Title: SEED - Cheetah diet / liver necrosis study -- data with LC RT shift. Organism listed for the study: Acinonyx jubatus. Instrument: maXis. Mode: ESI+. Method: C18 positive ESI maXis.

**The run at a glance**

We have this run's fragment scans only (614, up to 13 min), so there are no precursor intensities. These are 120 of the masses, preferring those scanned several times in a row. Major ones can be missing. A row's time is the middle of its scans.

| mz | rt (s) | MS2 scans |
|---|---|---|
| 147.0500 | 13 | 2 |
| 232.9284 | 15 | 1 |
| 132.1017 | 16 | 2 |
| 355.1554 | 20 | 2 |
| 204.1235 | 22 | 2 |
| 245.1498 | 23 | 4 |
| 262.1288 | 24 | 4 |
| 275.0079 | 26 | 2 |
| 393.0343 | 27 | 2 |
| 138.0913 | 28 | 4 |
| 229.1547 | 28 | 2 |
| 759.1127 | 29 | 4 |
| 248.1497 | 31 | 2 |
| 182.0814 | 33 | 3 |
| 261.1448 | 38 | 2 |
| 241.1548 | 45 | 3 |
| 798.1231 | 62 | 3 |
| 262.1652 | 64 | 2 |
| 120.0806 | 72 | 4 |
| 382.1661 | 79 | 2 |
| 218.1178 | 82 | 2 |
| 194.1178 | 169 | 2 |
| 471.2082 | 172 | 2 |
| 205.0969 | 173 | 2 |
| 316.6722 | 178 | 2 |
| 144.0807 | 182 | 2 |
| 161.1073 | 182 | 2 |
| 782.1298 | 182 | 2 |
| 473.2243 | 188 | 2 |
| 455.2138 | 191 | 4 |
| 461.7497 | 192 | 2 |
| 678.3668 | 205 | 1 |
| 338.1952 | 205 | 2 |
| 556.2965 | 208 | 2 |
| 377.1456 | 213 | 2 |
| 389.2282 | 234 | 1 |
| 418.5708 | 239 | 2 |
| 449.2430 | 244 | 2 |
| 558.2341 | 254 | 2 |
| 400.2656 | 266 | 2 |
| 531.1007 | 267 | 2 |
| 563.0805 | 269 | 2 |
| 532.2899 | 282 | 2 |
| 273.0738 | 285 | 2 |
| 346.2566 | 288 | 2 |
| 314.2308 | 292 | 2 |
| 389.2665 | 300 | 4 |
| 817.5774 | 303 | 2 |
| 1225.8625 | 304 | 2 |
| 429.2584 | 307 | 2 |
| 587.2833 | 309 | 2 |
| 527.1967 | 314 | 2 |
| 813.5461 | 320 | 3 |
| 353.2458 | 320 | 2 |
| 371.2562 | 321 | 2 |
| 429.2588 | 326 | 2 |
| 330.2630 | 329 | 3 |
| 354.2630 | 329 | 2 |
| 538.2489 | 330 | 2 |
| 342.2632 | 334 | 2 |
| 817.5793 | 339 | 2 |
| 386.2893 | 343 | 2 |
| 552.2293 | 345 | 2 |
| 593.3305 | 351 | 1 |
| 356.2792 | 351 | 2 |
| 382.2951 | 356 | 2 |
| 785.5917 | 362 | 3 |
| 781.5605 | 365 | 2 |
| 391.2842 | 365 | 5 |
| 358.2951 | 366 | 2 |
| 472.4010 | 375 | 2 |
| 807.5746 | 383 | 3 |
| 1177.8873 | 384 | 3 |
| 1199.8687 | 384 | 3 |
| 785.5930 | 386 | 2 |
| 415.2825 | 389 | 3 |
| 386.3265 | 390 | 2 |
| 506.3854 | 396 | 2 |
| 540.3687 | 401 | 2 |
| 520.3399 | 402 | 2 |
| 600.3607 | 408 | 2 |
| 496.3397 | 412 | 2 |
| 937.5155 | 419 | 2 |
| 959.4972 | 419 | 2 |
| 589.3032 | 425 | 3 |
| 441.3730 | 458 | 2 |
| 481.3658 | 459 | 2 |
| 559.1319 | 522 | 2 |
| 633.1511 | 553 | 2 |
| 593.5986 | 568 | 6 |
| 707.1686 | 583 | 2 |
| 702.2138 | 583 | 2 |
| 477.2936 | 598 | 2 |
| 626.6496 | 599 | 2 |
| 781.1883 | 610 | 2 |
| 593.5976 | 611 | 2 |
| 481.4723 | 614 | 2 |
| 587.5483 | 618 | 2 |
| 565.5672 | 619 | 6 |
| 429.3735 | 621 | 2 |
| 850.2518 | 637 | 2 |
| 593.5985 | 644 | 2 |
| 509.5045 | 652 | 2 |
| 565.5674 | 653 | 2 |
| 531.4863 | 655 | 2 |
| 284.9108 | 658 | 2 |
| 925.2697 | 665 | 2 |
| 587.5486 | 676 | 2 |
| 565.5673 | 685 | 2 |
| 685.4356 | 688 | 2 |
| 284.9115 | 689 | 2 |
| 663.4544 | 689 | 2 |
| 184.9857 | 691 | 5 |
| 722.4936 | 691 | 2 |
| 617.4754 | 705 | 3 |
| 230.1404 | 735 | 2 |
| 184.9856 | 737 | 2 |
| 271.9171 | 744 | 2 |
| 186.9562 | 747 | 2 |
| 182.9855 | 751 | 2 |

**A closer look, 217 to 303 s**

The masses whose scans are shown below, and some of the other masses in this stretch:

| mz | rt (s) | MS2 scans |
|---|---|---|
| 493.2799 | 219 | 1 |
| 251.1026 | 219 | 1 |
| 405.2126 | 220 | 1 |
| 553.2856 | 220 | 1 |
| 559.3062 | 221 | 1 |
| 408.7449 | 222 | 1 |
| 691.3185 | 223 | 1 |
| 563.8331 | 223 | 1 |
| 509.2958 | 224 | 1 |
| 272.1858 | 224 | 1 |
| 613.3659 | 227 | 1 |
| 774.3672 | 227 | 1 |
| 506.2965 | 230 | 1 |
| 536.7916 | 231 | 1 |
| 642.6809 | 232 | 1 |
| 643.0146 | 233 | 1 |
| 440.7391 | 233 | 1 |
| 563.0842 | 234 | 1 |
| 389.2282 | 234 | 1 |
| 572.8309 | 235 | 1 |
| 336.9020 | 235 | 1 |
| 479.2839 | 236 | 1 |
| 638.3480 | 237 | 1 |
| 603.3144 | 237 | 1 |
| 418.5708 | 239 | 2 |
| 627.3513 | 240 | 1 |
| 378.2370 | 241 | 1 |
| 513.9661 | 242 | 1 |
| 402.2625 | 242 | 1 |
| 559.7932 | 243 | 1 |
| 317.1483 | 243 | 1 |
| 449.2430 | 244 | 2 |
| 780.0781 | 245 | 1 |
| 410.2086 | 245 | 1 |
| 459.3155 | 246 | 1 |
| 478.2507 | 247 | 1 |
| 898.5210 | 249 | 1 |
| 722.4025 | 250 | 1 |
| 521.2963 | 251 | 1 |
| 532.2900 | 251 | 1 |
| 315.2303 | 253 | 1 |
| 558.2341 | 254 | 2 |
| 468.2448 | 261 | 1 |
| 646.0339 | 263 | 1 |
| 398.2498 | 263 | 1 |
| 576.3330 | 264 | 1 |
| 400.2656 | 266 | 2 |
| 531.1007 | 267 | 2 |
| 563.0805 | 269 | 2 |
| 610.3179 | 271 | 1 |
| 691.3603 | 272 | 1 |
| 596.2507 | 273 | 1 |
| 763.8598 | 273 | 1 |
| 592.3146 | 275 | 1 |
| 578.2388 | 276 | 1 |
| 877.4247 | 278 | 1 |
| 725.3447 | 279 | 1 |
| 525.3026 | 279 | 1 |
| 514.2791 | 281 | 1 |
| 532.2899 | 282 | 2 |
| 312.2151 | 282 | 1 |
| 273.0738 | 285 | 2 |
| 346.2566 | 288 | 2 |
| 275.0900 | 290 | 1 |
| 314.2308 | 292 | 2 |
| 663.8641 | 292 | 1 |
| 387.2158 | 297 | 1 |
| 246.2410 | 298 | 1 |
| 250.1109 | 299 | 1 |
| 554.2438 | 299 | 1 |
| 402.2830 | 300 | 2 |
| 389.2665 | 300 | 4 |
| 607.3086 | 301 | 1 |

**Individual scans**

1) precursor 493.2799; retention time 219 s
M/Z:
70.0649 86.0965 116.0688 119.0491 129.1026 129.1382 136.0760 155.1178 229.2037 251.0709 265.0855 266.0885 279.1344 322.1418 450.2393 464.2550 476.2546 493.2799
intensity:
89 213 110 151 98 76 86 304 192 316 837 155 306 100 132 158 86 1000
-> Tentatively O=C1C2c3cc(ccc3OC2c2ccc(O)cc2)C2CC(O)=NCCCN1CCCCNCCCN2 or a related isomer (C28H36N4O4, [M+H]+). A better scan would help confirm this.
Peak assignments: 493.2799: C28H37N4O4+ precursor; 476.2546: C28H34N3O4+ (loss of NH3); 464.2550: C27H34N3O4+ (loss of CH3N); 450.2393: C26H32N3O4+ (loss of C2H5N); 322.1418: C20H20NO3+; 265.0855: C17H13O3+; 251.0709: C16H11O3+; 229.2037: C11H25N4O+; 155.1178: C8H15N2O+; 136.0760: C8H10NO+; 129.1382: C7H17N2+; 129.1026: C6H13N2O+; 119.0491: C8H7O+; 86.0965: C5H12N+; 70.0649: C4H8N+
Structure candidates for C28H36N4O4 [M+H]+, most likely first: O=C1C2c3cc(ccc3OC2c2ccc(O)cc2)C2CC(O)=NCCCN1CCCCNCCCN2, p=0.31; O=C1CC2NCCCNCCCCN(CCCN1)C(=O)C=Cc1ccc(O)c(c1)Oc1ccc2cc1, p=0.11; O=C1CC2NCCCNCCCCN(CCCN1)C(=O)C1c3c(cccc32)OC1c1ccc(O)cc1, p=0.10; O=C1CC2NCCCCNCCCN(CCCN1)C(=O)C1c3cc2ccc3OC1c1ccc(O)cc1, p=0.05; something else, p=0.43

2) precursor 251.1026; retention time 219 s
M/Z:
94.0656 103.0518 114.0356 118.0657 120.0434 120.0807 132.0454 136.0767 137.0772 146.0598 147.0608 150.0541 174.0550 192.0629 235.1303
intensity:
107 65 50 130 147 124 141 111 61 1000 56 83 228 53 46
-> Likely 2-acetamido-4-(2-aminophenyl)-4-oxobutanoic acid, CC(=O)NC(CC(=O)c1ccccc1N)C(=O)O (C12H14N2O4, [M+H]+). Class: Organooxygen compounds.
Peak assignments: 192.0629: C10H10NO3+ (piece *C(CC(=O)c1ccccc1N)C(=O)O); 174.0550: C10H8NO2+ (loss of C2H7NO2); 150.0541: C8H8NO2+; 146.0598: C9H8NO+; 136.0767: C8H10NO+ (piece *CC(=O)c1ccccc1N); 132.0454: C8H6NO+; 120.0807: C8H10N+; 120.0434: C7H6NO+ (piece *C(=O)c1ccccc1N); 118.0657: C8H8N+; 103.0518: C3H7N2O2+; 94.0656: C6H8N+ (piece *c1ccccc1N)
Structure candidates for C12H14N2O4 [M+H]+, most likely first: 2-acetamido-4-(2-aminophenyl)-4-oxobutanoic acid, CC(=O)NC(CC(=O)c1ccccc1N)C(=O)O, p=0.83; something else, p=0.17

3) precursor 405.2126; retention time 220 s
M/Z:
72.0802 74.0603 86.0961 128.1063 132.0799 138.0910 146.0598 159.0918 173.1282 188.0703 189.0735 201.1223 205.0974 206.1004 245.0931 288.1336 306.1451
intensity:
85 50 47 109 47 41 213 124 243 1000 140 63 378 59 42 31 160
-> Likely CC(C)C(N)C(=O)NC(C(=O)NC(Cc1c[nH]c2ccccc12)C(=O)O)C(C)O or a close isomer (C20H28N4O5, [M+H]+). Class: Polypeptides.
Peak assignments: 306.1451: C15H20N3O4+ (loss of C5H9NO); 205.0974: C11H13N2O2+; 201.1223: C9H17N2O3+; 188.0703: C11H10NO2+; 173.1282: C8H17N2O2+; 159.0918: C10H11N2+; 146.0598: C9H8NO+; 138.0910: C8H12NO+; 132.0799: C9H10N+; 128.1063: C7H14NO+; 86.0961: C5H12N+; 74.0603: C3H8NO+; 72.0802: C4H10N+

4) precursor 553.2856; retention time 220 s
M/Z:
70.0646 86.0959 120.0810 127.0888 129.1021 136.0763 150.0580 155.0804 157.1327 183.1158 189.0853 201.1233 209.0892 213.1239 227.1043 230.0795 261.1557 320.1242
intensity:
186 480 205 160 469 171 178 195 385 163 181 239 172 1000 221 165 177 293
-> By mass alone: 86.0959 C5H12N+, 70.0646 C4H8N+. Possible markers: 86.0959 (leucine or isoleucine immonium), 70.0646 (proline immonium).

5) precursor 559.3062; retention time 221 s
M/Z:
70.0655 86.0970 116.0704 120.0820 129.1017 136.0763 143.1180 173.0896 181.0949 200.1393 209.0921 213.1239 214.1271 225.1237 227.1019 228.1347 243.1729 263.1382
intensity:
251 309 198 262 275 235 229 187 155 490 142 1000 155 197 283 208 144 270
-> C24H43N6O9+; most likely C24H42N6O9 as [M+H]+. No structure assigned. A better scan would help confirm this.
Peak assignments: 263.1382: C14H19N2O3+; 243.1729: C17H23O+; 228.1347: C10H18N3O3+; 225.1237: C11H17N2O3+; 213.1239: C10H17N2O3+; 209.0921: C10H13N2O3+; 200.1393: C9H18N3O2+; 143.1180: C7H15N2O+; 136.0763: C8H10NO+; 129.1017: C6H13N2O+; 120.0820: C8H10N+; 116.0704: C5H10NO2+; 86.0970: C5H12N+; 70.0655: C4H8N+

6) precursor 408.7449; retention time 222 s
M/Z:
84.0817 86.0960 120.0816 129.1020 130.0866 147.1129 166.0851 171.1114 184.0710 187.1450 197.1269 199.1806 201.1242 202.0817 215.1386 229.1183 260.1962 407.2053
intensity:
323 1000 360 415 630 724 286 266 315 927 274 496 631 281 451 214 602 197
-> By mass alone: 86.0960 C5H12N+, 84.0817 C5H10N+. Possible markers: 84.0817 (lysine or pipecolate immonium).

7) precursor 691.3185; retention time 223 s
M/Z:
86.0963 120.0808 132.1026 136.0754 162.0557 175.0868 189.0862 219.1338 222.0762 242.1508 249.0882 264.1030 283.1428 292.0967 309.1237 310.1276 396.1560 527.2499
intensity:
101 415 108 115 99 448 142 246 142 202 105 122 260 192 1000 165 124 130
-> Best ion formula, uncertain: C33H47N4O12+. A better scan would help confirm this.
Peak assignments: 264.1030: C17H14NO2+; 222.0762: C11H12NO4+; 219.1338: C9H19N2O4+; 189.0862: C7H13N2O4+; 175.0868: C10H11N2O+; 162.0557: C9H8NO2+; 136.0754: C8H10NO+; 132.1026: C6H14NO2+; 120.0808: C8H10N+; 86.0963: C5H12N+

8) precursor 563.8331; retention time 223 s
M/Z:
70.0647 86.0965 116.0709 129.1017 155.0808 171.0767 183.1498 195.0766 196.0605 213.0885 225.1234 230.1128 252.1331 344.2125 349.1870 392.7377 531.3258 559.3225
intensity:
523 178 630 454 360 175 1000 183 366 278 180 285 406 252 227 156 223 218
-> By mass alone: 116.0709 C5H10NO2+, 86.0965 C5H12N+, 70.0647 C4H8N+. Possible markers: 86.0965 (leucine or isoleucine immonium), 70.0647 (proline immonium).

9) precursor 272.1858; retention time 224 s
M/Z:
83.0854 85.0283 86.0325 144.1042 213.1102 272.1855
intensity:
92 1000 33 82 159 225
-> Best ion formula, uncertain: C14H26NO4+.
Peak assignments: 272.1855: C14H26NO4+ precursor; 213.1102: C11H17O4+ (loss of C3H9N); 85.0283: C4H5O2+; 83.0854: C6H11+

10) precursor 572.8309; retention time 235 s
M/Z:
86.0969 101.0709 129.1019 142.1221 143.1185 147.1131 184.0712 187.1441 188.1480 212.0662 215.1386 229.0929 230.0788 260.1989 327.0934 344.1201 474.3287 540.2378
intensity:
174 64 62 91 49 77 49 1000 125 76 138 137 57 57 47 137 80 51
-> By mass alone: 101.0709 C4H9N2O+, 86.0969 C5H12N+.

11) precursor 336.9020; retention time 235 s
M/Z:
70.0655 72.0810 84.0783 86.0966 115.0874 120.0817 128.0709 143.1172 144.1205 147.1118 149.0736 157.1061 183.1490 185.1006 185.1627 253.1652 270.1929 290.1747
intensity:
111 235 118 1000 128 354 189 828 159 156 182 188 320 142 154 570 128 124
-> By mass alone: 115.0874 C5H11N2O+, 86.0966 C5H12N+, 72.0810 C4H10N+, 70.0655 C4H8N+. Possible markers: 86.0966 (leucine or isoleucine immonium).

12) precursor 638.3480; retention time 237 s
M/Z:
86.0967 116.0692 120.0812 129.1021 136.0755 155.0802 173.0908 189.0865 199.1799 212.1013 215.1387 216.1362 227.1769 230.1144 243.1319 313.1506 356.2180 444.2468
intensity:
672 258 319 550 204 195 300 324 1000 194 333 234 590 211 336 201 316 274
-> By mass alone: 116.0692 C5H10NO2+, 86.0967 C5H12N+. Possible markers: 86.0967 (leucine or isoleucine immonium).

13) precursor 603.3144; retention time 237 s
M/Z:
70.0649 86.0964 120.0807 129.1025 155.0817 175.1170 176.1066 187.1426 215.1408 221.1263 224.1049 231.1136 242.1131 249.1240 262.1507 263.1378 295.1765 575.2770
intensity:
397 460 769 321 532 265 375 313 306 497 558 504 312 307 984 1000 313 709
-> C29H43N6O8+; most likely C29H42N6O8 as [M+H]+. No structure assigned. Class: Polypeptides. A better scan would help confirm this.
Peak assignments: 575.2770: C27H39N6O8+ (loss of C2H4); 263.1378: C14H19N2O3+; 262.1507: C9H20N5O4+; 242.1131: C10H16N3O4+; 187.1426: C9H19N2O2+; 176.1066: C11H14NO+; 175.1170: C6H15N4O2+; 155.0817: C7H11N2O2+; 129.1025: C6H13N2O+; 120.0807: C8H10N+; 86.0964: C5H12N+; 70.0649: C4H8N+
Structure candidates for C29H42N6O8 [M+H]+, most likely first: CC(C)C(NC(=O)C(CO)NC(=O)C1CCCN1C(=O)CN)C(=O)N1CCCC1C(=O)NC(Cc1ccccc1)C(=O)O (in silico), p=0.11; something else, p=0.89

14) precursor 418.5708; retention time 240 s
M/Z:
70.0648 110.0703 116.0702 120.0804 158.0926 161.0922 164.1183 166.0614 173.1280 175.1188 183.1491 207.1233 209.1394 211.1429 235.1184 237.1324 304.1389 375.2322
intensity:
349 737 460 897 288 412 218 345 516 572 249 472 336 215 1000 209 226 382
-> By mass alone: 116.0702 C5H10NO2+, 70.0648 C4H8N+. Possible markers: 70.0648 (proline immonium).

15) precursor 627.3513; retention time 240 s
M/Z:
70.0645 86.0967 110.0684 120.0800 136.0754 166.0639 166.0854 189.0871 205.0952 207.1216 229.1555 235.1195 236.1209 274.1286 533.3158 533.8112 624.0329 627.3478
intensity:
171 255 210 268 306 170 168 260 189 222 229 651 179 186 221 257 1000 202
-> By mass alone: 86.0967 C5H12N+, 70.0645 C4H8N+. Possible markers: 86.0967 (leucine or isoleucine immonium), 70.0645 (proline immonium).

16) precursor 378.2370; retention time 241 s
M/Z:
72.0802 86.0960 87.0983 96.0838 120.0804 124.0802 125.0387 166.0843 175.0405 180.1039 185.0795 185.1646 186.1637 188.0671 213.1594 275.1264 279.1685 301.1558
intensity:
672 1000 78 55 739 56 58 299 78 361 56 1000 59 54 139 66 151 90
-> C20H32N3O4+; most likely C20H31N3O4 as [M+H]+. No structure assigned. Class: Polypeptides. A better scan would help confirm this.
Peak assignments: 301.1558: C17H21N2O3+; 279.1685: C15H23N2O3+ (loss of C5H9NO); 275.1264: C16H19O4+; 213.1594: C11H21N2O2+; 188.0671: C6H10N3O4+; 185.1646: C10H21N2O+; 185.0795: C9H13O4+; 166.0843: C9H12NO2+; 120.0804: C8H10N+; 86.0960: C5H12N+; 72.0802: C4H10N+
Structure candidates for C20H31N3O4 [M+H]+, most likely first: Val-Leu-Phe, CC(C)CC(NC(=O)C(N)C(C)C)C(=O)NC(Cc1ccccc1)C(=O)O, p=0.17; Val-Ile-Phe, CCC(C)C(NC(=O)C(N)C(C)C)C(=O)NC(Cc1ccccc1)C(=O)O, p=0.07; something else, p=0.76

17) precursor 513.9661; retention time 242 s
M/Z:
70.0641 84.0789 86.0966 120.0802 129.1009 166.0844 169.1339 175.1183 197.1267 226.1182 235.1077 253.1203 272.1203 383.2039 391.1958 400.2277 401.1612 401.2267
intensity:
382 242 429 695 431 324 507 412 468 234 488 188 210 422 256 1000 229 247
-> By mass alone: 86.0966 C5H12N+, 84.0789 C5H10N+, 70.0641 C4H8N+. Possible markers: 86.0966 (leucine or isoleucine immonium), 84.0789 (lysine or pipecolate immonium), 70.0641 (proline immonium).

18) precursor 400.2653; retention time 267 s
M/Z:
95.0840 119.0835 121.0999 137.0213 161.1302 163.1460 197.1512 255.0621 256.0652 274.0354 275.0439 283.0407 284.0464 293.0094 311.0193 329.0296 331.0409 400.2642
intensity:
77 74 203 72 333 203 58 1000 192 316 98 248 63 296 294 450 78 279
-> Composition C21H38NO6+; not identified further. A better scan would help confirm this. Much of the strong signal is not assigned to this ion.

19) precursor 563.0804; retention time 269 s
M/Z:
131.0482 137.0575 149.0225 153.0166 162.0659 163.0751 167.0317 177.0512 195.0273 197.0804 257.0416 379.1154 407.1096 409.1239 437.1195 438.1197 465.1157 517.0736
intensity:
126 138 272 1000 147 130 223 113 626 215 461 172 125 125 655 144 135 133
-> Ranked ion formulas (unconfirmed): C25H23O13S+, score 0.23. Neutral losses: CH2O2 to 517.0736.

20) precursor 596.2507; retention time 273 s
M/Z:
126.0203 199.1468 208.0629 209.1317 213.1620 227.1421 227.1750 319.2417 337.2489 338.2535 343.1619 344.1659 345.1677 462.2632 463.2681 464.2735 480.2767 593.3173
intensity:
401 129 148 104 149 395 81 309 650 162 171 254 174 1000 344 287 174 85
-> Tentatively 3-Sulfocholyltaurine, CC(CCC(=O)NCCS(=O)(=O)O)C1CCC2C3C(O)CC4CC(OS(=O)(=O)O)CCC4(C)C3CC(O)C12C or a related isomer (C26H45NO10S2, [M+H]+). Class: Steroids and steroid derivatives.
Peak assignments: 337.2489: C24H33O+; 227.1421: C16H19O+; 213.1620: C16H21+; 209.1317: C16H17+; 208.0629: C7H14NO4S+; 199.1468: C15H19+; 126.0203: C2H8NO3S+
Structure candidates for C26H45NO10S2 [M+H]+, most likely first: 3-Sulfocholyltaurine, CC(CCC(=O)NCCS(=O)(=O)O)C1CCC2C3C(O)CC4CC(OS(=O)(=O)O)CCC4(C)C3CC(O)C12C, p=0.40; CC(CCC(=O)NCCS(=O)(=O)O)C1CCC2C3C(OS(=O)(=O)O)CC4CC(O)CCC4(C)C3CC(O)C12C, p=0.13; CC(CCC(=O)NCCS(=O)(=O)O)C1CCC2C3C(OS(=O)(=O)O)C(O)C4CC(O)CCC4(C)C3CCC12C, p=0.06; something else, p=0.41

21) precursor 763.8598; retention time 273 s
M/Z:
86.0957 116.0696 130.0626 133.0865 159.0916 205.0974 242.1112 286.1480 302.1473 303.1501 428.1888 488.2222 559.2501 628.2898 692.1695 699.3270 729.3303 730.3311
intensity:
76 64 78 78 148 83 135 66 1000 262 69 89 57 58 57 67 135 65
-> By mass alone: 116.0696 C5H10NO2+, 86.0957 C5H12N+.

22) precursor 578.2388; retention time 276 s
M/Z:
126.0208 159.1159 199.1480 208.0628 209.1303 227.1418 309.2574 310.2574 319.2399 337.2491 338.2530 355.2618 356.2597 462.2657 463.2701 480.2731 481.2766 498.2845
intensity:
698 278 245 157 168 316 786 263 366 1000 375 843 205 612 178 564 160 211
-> C26H44NO9S2+; most likely C26H43NO9S2 as [M+H]+. No structure assigned. Class: Steroids and steroid derivatives.
Peak assignments: 498.2845: C26H44NO6S+ (loss of SO3); 480.2731: C26H42NO5S+ (loss of H2O4S); 337.2491: C24H33O+; 319.2399: C24H31+; 310.2574: C19H36NS+; 227.1418: C16H19O+; 209.1303: C16H17+; 208.0628: C7H14NO4S+; 199.1480: C15H19+; 159.1159: C12H15+; 126.0208: C2H8NO3S+
Structure candidates for C26H43NO9S2 [M+H]+, most likely first: CC(CCC(=O)NCCS(=O)(=O)O)C1CCC2C3CCC4CC(OS(=O)(=O)O)CCC4(C)C3CC(=O)C12C (in silico), p=0.15; something else, p=0.85

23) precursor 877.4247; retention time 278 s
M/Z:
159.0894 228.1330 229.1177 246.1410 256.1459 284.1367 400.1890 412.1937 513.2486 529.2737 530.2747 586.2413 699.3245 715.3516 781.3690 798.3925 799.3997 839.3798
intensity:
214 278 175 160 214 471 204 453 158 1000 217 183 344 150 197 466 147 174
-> Unassigned.

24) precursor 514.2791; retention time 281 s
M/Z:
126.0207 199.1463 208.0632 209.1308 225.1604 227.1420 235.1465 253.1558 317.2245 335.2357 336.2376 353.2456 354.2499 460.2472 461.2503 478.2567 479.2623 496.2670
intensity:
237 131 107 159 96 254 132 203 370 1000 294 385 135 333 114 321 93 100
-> Likely 7-oxo-taurodeoxycholate, CC(CCC(=O)NCCS(=O)(=O)O)C1CCC2C3C(=O)CC4CC(O)CCC4(C)C3CC(O)C12C (C26H43NO7S, [M+H]+).
Peak assignments: 496.2670: C26H42NO6S+ (loss of H2O); 478.2567: C26H40NO5S+ (loss of 2 H2O); 460.2472: C26H38NO4S+ (loss of 3 H2O); 353.2456: C24H33O2+; 317.2245: C24H29+; 253.1558: C18H21O+; 235.1465: C18H19+; 227.1420: C16H19O+; 209.1308: C16H17+; 208.0632: C7H14NO4S+ (piece *C(C)CCC(=O)NCCS(=O)(=O)O); 199.1463: C15H19+; 126.0207: C2H8NO3S+
Structure candidates for C26H43NO7S [M+H]+, most likely first: 7-oxo-taurodeoxycholate, CC(CCC(=O)NCCS(=O)(=O)O)C1CCC2C3C(=O)CC4CC(O)CCC4(C)C3CC(O)C12C, p=0.70; something else, p=0.30

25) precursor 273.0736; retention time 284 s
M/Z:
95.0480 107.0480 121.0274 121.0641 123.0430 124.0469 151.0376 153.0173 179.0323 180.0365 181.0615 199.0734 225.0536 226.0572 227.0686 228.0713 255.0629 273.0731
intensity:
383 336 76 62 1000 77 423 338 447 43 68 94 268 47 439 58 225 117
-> Tentatively BIDD:ER0071, O=C1c2c(O)cc(O)cc2OCC1c1ccc(O)cc1 (C15H12O5, [M+H]+). Class: Isoflavonoids.
Peak assignments: 273.0731: C15H13O5+ precursor; 255.0629: C15H11O4+ (loss of H2O); 227.0686: C14H11O3+ (loss of CH2O2); 225.0536: C14H9O3+ (loss of CH4O2); 199.0734: C13H11O2+ (loss of C2H2O3); 179.0323: C9H7O4+ (loss of C6H6O); 153.0173: C7H5O4+; 151.0376: C8H7O3+; 123.0430: C7H7O2+; 121.0641: C8H9O+; 121.0274: C7H5O2+; 107.0480: C7H7O+; 95.0480: C6H7O+
Structure candidates for C15H12O5 [M+H]+, most likely first: BIDD:ER0071, O=C1c2c(O)cc(O)cc2OCC1c1ccc(O)cc1, p=0.51; 6-Hydroxydihydrodaidzein, O=C1c2cc(O)c(O)cc2OCC1c1ccc(O)cc1, p=0.18; 8-Hydroxydihydrodaidzein, O=C1c2ccc(O)c(O)c2OCC1c1ccc(O)cc1, p=0.05; 7,8-dihydroxy-3-(4-hydroxyphenyl)-3,4-dihydrochromen-2-one, O=C1Oc2c(ccc(O)c2O)CC1c1ccc(O)cc1, p=0.04; something else, p=0.22

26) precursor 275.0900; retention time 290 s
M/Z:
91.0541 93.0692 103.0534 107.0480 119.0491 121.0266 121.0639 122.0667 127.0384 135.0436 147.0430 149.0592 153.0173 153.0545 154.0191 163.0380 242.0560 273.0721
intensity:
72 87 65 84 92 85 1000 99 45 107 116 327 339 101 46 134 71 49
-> Tentatively 6'-Hydroxy-O-desmethylangolensin, CC(C(=O)c1c(O)cc(O)cc1O)c1ccc(O)cc1 (C15H14O5, [M+H]+). Class: Stilbenes.
Peak assignments: 163.0380: C9H7O3+; 153.0545: C8H9O3+; 153.0173: C7H5O4+; 149.0592: C9H9O2+; 147.0430: C9H7O2+; 135.0436: C8H7O2+; 127.0384: C6H7O3+; 121.0639: C8H9O+; 121.0266: C7H5O2+; 119.0491: C8H7O+; 107.0480: C7H7O+; 103.0534: C8H7+; 93.0692: C7H9+; 91.0541: C7H7+
Structure candidates for C15H14O5 [M+H]+, most likely first: 6'-Hydroxy-O-desmethylangolensin, CC(C(=O)c1c(O)cc(O)cc1O)c1ccc(O)cc1, p=0.65; 5'-Hydroxy-O-desmethylangolensin, CC(C(=O)c1cc(O)c(O)cc1O)c1ccc(O)cc1, p=0.06; something else, p=0.29

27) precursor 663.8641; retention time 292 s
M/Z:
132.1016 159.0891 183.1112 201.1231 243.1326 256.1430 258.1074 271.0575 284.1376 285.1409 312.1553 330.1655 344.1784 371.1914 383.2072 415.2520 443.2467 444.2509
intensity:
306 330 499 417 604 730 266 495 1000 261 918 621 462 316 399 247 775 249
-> No annotation.

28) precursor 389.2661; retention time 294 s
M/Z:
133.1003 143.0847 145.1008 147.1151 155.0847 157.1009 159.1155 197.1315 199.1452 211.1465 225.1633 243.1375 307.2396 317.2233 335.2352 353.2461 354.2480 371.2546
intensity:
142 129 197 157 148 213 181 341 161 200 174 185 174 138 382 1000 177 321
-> Tentatively 7-Ketodeoxycholic acid, CC(CCC(=O)O)C1CCC2C3C(=O)CC4CC(O)CCC4(C)C3CC(O)C12C (C24H38O5, [M+H-H2O]+). Class: Steroids and steroid derivatives.
Peak assignments: 371.2546: C24H35O3+ (loss of H2O); 353.2461: C24H33O2+ (loss of 2 H2O); 335.2352: C24H31O+ (loss of 3 H2O); 317.2233: C24H29+; 307.2396: C23H31+; 243.1375: C16H19O2+; 225.1633: C17H21+; 211.1465: C16H19+; 197.1315: C15H17+; 159.1155: C12H15+; 157.1009: C12H13+; 155.0847: C12H11+; 147.1151: C11H15+; 145.1008: C11H13+; 143.0847: C11H11+; 133.1003: C10H13+
Structure candidates, most likely first: 7-Ketodeoxycholic acid, CC(CCC(=O)O)C1CCC2C3C(=O)CC4CC(O)CCC4(C)C3CC(O)C12C as [M+H-H2O]+, p=0.68; CC(CCC(=O)O)C1CCC2C3=CCC4CC(O)CCC4(C)C3=CC(O)C21C as [M+H]+, p=0.04; something else, p=0.28

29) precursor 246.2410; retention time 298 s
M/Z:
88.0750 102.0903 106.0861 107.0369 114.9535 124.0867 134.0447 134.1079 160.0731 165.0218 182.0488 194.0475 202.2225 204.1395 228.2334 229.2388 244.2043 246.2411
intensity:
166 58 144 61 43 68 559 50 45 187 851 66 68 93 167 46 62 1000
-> Best ion formula, uncertain: C14H32NO2+. Much of the strong signal is not assigned to this ion.

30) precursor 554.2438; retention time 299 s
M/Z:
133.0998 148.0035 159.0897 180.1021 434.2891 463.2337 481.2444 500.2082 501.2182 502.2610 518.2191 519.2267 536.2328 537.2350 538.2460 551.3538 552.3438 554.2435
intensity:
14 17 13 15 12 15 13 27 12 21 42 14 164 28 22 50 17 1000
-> Neutral losses: H2O to 536.2328, 2 H2O to 518.2191, 3 H2O to 500.2082.

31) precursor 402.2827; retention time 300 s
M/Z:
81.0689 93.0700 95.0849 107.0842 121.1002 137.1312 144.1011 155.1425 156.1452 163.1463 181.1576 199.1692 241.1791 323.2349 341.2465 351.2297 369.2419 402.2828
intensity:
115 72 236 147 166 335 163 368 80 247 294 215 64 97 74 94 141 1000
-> C21H40NO6+; most likely C21H39NO6 as [M+H]+. No structure assigned.
Peak assignments: 402.2828: C21H40NO6+ precursor; 241.1791: C14H25O3+; 199.1692: C12H23O2+; 181.1576: C12H21O+; 163.1463: C12H19+; 155.1425: C10H19O+; 144.1011: C7H14NO2+; 137.1312: C10H17+; 121.1002: C9H13+; 107.0842: C8H11+; 95.0849: C7H11+; 93.0700: C7H9+; 81.0689: C6H9+

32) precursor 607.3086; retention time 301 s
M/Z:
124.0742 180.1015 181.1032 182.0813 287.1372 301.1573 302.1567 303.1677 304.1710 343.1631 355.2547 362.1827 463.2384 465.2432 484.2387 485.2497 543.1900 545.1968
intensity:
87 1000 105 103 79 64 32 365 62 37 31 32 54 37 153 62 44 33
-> C33H43N4O7+; most likely C33H42N4O7 as [M+H]+. No structure assigned.
Peak assignments: 484.2387: C26H34N3O6+; 182.0813: C9H12NO3+; 180.1015: C10H14NO2+

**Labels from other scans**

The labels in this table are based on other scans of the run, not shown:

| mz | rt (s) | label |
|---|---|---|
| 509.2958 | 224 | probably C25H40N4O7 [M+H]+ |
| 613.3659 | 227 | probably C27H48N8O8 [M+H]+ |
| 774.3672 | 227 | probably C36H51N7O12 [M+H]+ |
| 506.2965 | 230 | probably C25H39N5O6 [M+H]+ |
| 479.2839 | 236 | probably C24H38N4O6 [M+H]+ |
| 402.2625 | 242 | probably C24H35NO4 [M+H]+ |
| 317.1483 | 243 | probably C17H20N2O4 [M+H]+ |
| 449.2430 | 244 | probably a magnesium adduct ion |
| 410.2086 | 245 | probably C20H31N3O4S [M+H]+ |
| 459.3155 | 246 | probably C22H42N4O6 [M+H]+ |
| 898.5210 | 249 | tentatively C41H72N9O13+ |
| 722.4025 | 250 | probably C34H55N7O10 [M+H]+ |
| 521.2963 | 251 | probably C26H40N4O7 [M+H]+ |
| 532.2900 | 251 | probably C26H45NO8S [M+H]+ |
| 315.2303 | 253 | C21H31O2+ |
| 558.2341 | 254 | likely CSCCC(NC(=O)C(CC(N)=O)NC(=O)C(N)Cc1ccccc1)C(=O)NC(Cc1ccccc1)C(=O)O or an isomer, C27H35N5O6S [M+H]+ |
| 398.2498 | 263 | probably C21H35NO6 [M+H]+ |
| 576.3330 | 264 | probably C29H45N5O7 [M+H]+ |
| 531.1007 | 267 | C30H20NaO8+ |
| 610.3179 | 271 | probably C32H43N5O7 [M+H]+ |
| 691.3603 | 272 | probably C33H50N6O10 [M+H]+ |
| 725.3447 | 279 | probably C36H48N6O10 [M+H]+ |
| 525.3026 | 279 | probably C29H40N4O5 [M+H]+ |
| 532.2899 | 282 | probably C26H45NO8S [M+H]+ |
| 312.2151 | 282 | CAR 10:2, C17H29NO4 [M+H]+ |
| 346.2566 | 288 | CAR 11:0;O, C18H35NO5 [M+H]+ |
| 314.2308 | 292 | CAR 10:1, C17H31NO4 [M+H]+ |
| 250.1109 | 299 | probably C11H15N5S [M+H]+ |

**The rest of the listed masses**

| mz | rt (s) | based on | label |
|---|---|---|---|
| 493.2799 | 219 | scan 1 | tentatively O=C1C2c3cc(ccc3OC2c2ccc(O)cc2)C2CC(O)=NCCCN1CCCCNCCCN2 or an isomer, C28H36N4O4 [M+H]+ |
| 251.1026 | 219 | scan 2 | likely 2-acetamido-4-(2-aminophenyl)-4-oxobutanoic acid, C12H14N2O4 [M+H]+ |
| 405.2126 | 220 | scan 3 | likely CC(C)C(N)C(=O)NC(C(=O)NC(Cc1c[nH]c2ccccc12)C(=O)O)C(C)O or an isomer, C20H28N4O5 [M+H]+ |
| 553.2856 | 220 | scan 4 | unassigned |
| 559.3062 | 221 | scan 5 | probably C24H42N6O9 [M+H]+ |
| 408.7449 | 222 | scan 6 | unassigned |
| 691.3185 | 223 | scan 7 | tentatively C33H47N4O12+ |
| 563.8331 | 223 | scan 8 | unassigned |
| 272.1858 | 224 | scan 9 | tentatively C14H26NO4+ |
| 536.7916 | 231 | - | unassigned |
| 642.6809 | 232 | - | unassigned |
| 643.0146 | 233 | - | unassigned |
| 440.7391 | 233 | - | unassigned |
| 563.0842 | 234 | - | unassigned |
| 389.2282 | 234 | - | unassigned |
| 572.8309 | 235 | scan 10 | unassigned |
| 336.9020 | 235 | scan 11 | unassigned |
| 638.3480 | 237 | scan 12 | unassigned |
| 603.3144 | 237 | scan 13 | probably C29H42N6O8 [M+H]+ |
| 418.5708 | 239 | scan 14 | unassigned |
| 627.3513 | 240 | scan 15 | unassigned |
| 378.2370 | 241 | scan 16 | probably C20H31N3O4 [M+H]+ |
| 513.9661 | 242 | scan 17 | unassigned |
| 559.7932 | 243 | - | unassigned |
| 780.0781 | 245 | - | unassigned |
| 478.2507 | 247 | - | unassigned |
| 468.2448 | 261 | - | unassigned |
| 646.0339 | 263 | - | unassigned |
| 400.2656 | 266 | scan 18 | probably C21H38NO6+ (the spectrum may be mixed) |
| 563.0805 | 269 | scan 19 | unassigned |
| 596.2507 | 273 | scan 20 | tentatively 3-Sulfocholyltaurine or an isomer, C26H45NO10S2 [M+H]+ |
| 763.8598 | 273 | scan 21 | unassigned |
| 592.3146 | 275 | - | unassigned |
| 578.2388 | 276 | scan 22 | probably C26H43NO9S2 [M+H]+ |
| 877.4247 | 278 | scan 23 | unassigned |
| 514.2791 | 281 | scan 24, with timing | likely 7-oxo-taurodeoxycholate, C26H43NO7S [M+H]+, though it may just be [M+H-H2O]+ of the molecule that gives 532.2899 (C26H45NO8S) |
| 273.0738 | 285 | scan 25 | tentatively BIDD:ER0071, C15H12O5 [M+H]+ |
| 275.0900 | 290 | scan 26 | tentatively 6'-Hydroxy-O-desmethylangolensin, C15H14O5 [M+H]+ |
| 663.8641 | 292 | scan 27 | unassigned |
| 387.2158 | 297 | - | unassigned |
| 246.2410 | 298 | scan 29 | tentatively C14H32NO2+ (the spectrum may be mixed) |
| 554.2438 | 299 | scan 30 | unassigned |
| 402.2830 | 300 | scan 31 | probably C21H39NO6 [M+H]+ |
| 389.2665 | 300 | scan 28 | tentatively 7-Ketodeoxycholic acid, C24H38O5 [M+H-H2O]+ |
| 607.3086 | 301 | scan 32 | probably C33H42N4O7 [M+H]+ |